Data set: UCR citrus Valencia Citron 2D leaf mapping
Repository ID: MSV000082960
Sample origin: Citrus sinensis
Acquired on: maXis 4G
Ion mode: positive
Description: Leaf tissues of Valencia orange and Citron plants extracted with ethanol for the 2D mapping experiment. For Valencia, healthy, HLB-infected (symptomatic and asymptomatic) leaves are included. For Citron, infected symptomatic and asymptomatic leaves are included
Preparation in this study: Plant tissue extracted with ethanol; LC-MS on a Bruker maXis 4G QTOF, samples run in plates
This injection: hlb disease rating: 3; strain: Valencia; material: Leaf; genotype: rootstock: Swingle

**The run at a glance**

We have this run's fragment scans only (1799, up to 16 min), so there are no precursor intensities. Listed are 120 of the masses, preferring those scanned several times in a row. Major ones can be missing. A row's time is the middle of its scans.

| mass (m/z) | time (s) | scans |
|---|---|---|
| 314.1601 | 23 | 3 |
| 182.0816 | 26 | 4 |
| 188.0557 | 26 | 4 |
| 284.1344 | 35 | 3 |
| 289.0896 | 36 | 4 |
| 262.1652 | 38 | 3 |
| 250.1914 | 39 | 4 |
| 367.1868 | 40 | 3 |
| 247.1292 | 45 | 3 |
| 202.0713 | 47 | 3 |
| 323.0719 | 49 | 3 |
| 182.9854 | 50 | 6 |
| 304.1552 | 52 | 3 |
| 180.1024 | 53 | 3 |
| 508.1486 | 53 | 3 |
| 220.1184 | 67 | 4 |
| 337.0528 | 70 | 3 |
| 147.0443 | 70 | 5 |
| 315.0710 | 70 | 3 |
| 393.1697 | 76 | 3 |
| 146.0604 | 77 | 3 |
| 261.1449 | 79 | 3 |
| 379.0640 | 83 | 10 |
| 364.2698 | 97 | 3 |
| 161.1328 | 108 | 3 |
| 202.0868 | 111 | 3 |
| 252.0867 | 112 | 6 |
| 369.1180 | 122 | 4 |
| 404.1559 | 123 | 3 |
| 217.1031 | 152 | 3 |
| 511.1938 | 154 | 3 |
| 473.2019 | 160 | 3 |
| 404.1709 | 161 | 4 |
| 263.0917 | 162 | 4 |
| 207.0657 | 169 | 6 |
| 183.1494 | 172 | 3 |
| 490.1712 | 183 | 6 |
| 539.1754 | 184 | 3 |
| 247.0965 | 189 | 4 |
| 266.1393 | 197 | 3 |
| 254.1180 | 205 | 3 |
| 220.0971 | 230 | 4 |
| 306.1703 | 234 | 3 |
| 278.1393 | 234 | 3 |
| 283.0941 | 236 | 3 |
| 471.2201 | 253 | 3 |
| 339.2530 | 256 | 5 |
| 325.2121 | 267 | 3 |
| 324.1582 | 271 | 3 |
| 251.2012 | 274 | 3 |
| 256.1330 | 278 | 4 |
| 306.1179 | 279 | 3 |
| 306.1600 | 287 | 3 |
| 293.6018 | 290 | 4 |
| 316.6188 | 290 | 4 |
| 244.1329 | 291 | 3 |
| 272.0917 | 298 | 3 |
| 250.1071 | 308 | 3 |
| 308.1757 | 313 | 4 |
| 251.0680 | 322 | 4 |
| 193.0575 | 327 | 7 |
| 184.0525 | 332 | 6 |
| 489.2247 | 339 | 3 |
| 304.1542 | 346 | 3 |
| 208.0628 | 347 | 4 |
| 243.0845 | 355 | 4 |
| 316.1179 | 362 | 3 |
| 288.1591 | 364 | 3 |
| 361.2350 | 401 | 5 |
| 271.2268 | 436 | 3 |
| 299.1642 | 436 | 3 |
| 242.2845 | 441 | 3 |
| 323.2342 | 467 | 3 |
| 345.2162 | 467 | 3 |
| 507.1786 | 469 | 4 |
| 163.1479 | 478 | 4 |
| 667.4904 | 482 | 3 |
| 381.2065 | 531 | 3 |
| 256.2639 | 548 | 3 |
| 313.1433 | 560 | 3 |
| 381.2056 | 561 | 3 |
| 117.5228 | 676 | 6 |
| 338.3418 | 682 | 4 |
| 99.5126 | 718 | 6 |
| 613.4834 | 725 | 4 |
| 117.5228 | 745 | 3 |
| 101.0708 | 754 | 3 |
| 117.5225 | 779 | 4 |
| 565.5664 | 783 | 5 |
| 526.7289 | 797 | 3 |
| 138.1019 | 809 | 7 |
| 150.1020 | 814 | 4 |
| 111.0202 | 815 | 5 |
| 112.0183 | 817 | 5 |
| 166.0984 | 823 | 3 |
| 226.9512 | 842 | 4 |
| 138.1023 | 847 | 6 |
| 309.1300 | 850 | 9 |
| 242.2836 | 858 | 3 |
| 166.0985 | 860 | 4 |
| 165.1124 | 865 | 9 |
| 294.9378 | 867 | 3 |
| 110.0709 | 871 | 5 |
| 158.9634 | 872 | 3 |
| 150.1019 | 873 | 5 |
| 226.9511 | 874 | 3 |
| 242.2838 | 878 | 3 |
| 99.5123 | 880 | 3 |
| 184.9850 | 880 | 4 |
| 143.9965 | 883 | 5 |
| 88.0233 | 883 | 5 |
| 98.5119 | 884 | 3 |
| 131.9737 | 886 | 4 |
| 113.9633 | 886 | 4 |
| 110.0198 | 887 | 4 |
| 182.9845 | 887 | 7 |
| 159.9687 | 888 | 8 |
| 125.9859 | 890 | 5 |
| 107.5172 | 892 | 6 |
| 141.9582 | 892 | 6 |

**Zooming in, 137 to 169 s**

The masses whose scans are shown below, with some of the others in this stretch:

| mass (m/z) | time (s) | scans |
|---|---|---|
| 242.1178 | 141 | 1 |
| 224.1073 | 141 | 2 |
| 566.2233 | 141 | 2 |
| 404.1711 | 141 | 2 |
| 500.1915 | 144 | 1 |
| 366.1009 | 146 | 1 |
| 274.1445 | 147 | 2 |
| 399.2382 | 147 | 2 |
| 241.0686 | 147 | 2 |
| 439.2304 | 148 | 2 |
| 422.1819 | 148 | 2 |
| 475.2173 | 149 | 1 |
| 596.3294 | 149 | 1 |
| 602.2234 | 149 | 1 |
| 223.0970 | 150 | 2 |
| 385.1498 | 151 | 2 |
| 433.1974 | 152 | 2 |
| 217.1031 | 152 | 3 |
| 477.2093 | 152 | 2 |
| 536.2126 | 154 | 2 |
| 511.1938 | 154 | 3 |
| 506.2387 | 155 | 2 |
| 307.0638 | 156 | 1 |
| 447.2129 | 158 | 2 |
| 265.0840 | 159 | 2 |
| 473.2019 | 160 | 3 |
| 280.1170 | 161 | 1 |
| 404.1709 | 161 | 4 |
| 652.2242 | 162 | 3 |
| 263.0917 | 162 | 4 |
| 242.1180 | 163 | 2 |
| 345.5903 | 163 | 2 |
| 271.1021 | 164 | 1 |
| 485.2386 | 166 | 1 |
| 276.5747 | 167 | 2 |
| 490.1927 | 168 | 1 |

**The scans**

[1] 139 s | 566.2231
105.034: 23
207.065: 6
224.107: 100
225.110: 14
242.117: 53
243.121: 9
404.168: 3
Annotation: The ion is C27H36NO12+. Estimated probability 0.92.
Annotated peaks:
242.117 C15H16NO2+
224.107 C15H14NO+
207.065 C11H11O4+
105.034 C7H5O+

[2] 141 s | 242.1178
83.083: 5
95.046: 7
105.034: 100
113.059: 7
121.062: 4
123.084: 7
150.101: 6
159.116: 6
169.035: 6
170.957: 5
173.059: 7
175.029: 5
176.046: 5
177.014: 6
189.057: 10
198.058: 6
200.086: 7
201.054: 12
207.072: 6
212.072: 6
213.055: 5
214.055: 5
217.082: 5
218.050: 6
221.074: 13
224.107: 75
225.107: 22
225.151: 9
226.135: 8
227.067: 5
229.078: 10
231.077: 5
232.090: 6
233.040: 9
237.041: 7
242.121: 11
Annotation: The ion is C15H16NO2+. May be an in-source fragment. Estimated probability 0.91.
Annotated peaks:
224.107 C15H14NO+ (loss of H2O)
212.072 C13H10NO2+ (loss of C2H6)
173.059 C11H9O2+ (loss of C4H7N)
159.116 C12H15+ (loss of C3HNO2)
113.059 C6H9O2+
105.034 C7H5O+

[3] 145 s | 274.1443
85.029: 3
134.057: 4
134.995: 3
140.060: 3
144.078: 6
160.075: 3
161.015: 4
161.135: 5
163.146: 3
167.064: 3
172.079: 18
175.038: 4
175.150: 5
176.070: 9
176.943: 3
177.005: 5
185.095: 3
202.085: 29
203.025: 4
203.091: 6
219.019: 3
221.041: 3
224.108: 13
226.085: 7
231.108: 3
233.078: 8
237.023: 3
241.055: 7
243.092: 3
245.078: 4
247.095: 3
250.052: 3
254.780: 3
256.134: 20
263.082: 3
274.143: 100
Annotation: The ion is C16H20NO3+. Estimated probability 0.95.
Annotated peaks:
274.143 precursor
256.134 C16H18NO2+ (loss of H2O)
226.085 C14H12NO2+
224.108 C15H14NO+
202.085 C12H12NO2+ (loss of C4H8O)
185.095 C13H13O+ (loss of C3H7NO2)
176.070 C10H10NO2+ (loss of C6H10O)
175.038 C10H7O3+ (loss of C6H13N)
160.075 C10H10NO+
85.029 C4H5O2+

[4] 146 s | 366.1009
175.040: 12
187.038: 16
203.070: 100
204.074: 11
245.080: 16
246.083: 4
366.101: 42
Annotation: The ion is C17H20NO6S+. Estimated probability 0.98. Likely class: Coumarins and derivatives.
Annotated peaks:
366.101 precursor
245.080 C14H13O4+
203.070 C12H11O3+
187.038 C11H7O3+
175.040 C10H7O3+

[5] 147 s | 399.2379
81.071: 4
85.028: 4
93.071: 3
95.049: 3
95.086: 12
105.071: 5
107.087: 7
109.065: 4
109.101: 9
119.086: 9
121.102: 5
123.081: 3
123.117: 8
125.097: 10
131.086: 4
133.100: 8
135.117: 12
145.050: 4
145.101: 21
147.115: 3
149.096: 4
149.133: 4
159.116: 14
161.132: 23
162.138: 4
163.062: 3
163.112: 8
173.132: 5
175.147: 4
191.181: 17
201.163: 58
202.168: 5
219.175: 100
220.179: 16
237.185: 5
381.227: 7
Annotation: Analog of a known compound (CC1=C(CCC(C)OC2OC(CO)C(O)C(O)C2O)C(C)(C)CC(=O)C1); mass difference +26.0157, +C2H2. Ion C21H35O7+, neutral C21H34O7. Reads as C2H2 more (two carbons and a double bond). The scaffold is a hypothesis.
Annotated peaks:
237.185 C15H25O2+
219.175 C15H23O+
201.163 C15H21+
191.181 C14H23+
175.147 C13H19+
173.132 C13H17+
163.112 C11H15O+
161.132 C12H17+
159.116 C12H15+
149.133 C11H17+
149.096 C10H13O+
145.101 C11H13+
145.050 C6H9O4+
135.117 C10H15+
133.100 C10H13+
131.086 C10H11+
125.097 C8H13O+
123.117 C9H15+
123.081 C8H11O+
121.102 C9H13+
119.086 C9H11+
109.101 C8H13+
109.065 C7H9O+
107.087 C8H11+
105.071 C8H9+
95.086 C7H11+
95.049 C6H7O+
93.071 C7H9+
85.028 C4H5O2+

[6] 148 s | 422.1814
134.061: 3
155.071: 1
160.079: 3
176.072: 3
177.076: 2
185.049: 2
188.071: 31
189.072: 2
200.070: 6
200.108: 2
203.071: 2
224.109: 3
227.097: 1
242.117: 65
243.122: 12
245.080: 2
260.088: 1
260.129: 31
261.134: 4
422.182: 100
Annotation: Likely formula C21H27NO8 ([M+H]+, ion C21H28NO8+). Estimated probability 0.97.
Annotated peaks:
422.182 precursor
260.129 C15H18NO3+
242.117 C15H16NO2+
224.109 C15H14NO+
200.070 C12H10NO2+
188.071 C11H10NO2+
176.072 C10H10NO2+

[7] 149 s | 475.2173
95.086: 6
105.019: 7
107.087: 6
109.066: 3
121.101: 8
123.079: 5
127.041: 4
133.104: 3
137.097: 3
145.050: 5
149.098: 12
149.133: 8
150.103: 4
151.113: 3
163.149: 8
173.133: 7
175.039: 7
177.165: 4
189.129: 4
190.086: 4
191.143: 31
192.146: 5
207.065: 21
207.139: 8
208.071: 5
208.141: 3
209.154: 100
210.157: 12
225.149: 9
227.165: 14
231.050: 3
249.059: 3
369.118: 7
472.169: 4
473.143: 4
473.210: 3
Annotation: Likely formula C22H34O11 ([M+H]+, ion C22H35O11+). Estimated probability 0.93.
Annotated peaks:
227.165 C13H23O3+
225.149 C13H21O3+
209.154 C13H21O2+
207.139 C13H19O2+
207.065 C11H11O4+
191.143 C13H19O+
177.165 C13H21+
175.039 C10H7O3+
173.133 C13H17+
163.149 C12H19+
149.133 C11H17+
145.050 C6H9O4+
121.101 C9H13+
107.087 C8H11+
105.019 C3H5O4+
95.086 C7H11+

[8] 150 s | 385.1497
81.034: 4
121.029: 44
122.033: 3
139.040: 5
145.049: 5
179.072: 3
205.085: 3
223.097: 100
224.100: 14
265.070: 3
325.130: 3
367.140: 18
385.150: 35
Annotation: The ion is C18H25O9+. Estimated probability 0.99.
Annotated peaks:
385.150 precursor
367.140 C18H23O8+ (loss of H2O)
223.097 C12H15O4+
145.049 C6H9O4+
139.040 C7H7O3+
121.029 C7H5O2+
81.034 C5H5O+

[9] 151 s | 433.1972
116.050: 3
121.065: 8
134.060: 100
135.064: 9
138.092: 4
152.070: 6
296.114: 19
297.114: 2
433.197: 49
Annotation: Likely formula C22H28N2O7 ([M+H]+, ion C22H29N2O7+). Estimated probability 0.99.
Chance of each structure for C22H28N2O7 [M+H]+:
CNc1ccccc1C(=O)OCC1OC(Oc2ccc(CCN)cc2)C(O)C(O)C1O (in silico), p=0.19
not listed, p=0.81
Annotated peaks:
433.197 precursor
296.114 C14H18NO6+
152.070 C8H10NO2+
138.092 C8H12NO+
134.060 C8H8NO+
121.065 C8H9O+

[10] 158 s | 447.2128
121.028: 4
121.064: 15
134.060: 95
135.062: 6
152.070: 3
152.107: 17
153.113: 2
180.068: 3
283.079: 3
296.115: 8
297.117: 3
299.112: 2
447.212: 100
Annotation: Likely formula C23H30N2O7 ([M+H]+, ion C23H31N2O7+). Estimated probability 0.95. Likely class: Benzene and substituted derivatives.
Chance of each structure for C23H30N2O7 [M+H]+:
CNCCc1ccc(OC2OC(COC(=O)c3ccccc3NC)C(O)C(O)C2O)cc1 (in silico), p=0.18
not listed, p=0.82
Annotated peaks:
447.212 precursor
296.115 C14H18NO6+
152.107 C9H14NO+
134.060 C8H8NO+
121.064 C8H9O+
121.028 C7H5O2+

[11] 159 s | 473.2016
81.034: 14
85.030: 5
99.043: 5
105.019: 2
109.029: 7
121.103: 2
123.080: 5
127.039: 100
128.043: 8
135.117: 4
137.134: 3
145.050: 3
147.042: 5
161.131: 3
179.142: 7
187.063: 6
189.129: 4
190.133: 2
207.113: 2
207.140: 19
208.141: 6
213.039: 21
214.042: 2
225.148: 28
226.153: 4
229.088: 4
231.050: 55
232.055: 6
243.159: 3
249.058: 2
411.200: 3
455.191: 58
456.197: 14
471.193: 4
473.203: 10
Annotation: The ion is C22H33O11+. Estimated probability 0.97.
Annotated peaks:
473.203 precursor
455.191 C22H31O10+ (loss of H2O)
231.050 C9H11O7+
225.148 C13H21O3+
213.039 C9H9O6+
179.142 C12H19O+
127.039 C6H7O3+
123.080 C8H11O+
109.029 C6H5O2+
99.043 C5H7O2+
81.034 C5H5O+

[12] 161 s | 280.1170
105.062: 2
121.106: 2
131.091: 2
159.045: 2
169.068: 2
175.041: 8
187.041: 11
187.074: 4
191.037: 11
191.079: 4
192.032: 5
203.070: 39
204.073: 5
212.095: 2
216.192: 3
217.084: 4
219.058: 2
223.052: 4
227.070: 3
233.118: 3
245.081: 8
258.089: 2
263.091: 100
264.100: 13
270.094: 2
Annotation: The ion is C14H18NO5+. Estimated probability 1.00.
Annotated peaks:
263.091 C14H15O5+ (loss of NH3)
245.081 C14H13O4+ (loss of H2O + NH3)
203.070 C12H11O3+ (loss of C2H7NO2)
187.074 C12H11O2+ (loss of C2H7NO3)

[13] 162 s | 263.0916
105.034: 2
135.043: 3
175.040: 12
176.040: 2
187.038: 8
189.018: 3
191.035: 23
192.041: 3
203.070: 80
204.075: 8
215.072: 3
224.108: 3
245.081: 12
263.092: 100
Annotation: The ion is C14H15O5+. Estimated probability 1.00.
Annotated peaks:
263.092 precursor
245.081 C14H13O4+ (loss of H2O)
215.072 C13H11O3+ (loss of CH4O2)
203.070 C12H11O3+ (loss of C2H4O2)
191.035 C10H7O4+ (loss of C4H8O)
187.038 C11H7O3+ (loss of C3H8O2)
175.040 C10H7O3+ (loss of C4H8O2)

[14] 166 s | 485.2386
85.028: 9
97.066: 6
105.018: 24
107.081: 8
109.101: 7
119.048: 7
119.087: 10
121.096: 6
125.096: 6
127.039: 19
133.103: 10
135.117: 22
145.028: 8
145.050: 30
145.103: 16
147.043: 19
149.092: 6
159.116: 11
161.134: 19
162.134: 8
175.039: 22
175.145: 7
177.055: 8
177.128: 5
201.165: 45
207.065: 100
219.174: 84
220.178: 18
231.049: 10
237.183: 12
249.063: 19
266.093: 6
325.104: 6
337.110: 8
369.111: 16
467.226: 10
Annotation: Best ion formula, uncertain: C24H37O10+. A better scan would help confirm this. Estimated probability 0.74.
Annotated peaks:
467.226 C24H35O9+ (loss of H2O)
337.110 C13H21O10+
249.063 C9H13O8+
237.183 C15H25O2+
231.049 C9H11O7+
219.174 C15H23O+
207.065 C11H11O4+
201.165 C15H21+
177.128 C12H17O+
177.055 C10H9O3+
175.039 C10H7O3+
159.116 C12H15+
147.043 C9H7O2+
145.050 C6H9O4+
145.028 C9H5O2+
135.117 C10H15+
127.039 C6H7O3+
125.096 C8H13O+
119.087 C9H11+
119.048 C8H7O+
109.101 C8H13+
105.018 C3H5O4+
97.066 C6H9O+
85.028 C4H5O2+

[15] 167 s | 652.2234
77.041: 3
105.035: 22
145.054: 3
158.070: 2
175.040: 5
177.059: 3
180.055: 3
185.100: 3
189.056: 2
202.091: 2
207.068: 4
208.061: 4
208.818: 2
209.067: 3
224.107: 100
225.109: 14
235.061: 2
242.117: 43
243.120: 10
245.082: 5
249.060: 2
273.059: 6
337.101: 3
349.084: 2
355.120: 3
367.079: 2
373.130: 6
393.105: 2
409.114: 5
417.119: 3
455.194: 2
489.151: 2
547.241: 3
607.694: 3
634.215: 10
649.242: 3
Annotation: Best ion formula, uncertain: C30H38NO15+. Estimated probability 0.57.
Annotated peaks:
634.215 C30H36NO14+ (loss of H2O)
409.114 C19H21O10+
373.130 C20H21O7+
273.059 C11H13O8+
245.082 C14H13O4+
242.117 C15H16NO2+
224.107 C15H14NO+
208.061 C10H10NO4+
175.040 C10H7O3+
105.035 C7H5O+

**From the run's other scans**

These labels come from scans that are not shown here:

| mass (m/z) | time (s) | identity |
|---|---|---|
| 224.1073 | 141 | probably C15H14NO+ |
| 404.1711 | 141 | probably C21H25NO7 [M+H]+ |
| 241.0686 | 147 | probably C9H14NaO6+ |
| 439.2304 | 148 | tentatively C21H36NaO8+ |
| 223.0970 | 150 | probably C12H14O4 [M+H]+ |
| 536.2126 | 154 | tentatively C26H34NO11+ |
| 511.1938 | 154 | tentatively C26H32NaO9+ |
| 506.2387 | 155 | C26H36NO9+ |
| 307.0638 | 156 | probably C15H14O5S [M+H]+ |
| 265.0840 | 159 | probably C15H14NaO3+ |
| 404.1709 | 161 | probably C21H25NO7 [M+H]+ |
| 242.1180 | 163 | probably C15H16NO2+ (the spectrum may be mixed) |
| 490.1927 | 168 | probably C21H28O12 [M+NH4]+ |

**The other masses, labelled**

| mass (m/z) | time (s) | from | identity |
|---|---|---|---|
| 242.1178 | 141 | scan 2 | C15H16NO2+ |
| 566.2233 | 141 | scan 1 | C27H36NO12+ |
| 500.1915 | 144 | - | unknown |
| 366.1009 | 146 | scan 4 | C17H20NO6S+ |
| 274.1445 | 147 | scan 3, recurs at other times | C16H20NO3+ (perhaps background, or a peak's tail) |
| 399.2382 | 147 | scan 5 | C21H35O7+ |
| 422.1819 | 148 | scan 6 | probably C21H27NO8 [M+H]+ |
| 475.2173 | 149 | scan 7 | probably C22H34O11 [M+H]+ |
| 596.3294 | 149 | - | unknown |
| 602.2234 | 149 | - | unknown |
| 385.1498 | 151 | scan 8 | C18H25O9+ |
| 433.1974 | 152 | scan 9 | probably C22H28N2O7 [M+H]+ |
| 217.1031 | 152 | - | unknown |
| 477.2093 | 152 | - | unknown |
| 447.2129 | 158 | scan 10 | probably C23H30N2O7 [M+H]+ |
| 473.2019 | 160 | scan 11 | C22H33O11+ |
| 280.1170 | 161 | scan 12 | C14H18NO5+ |
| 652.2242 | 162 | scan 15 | tentatively C30H38NO15+ |
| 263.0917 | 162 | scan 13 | C14H15O5+ |
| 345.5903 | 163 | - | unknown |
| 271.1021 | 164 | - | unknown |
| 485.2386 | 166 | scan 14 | tentatively C24H37O10+ |
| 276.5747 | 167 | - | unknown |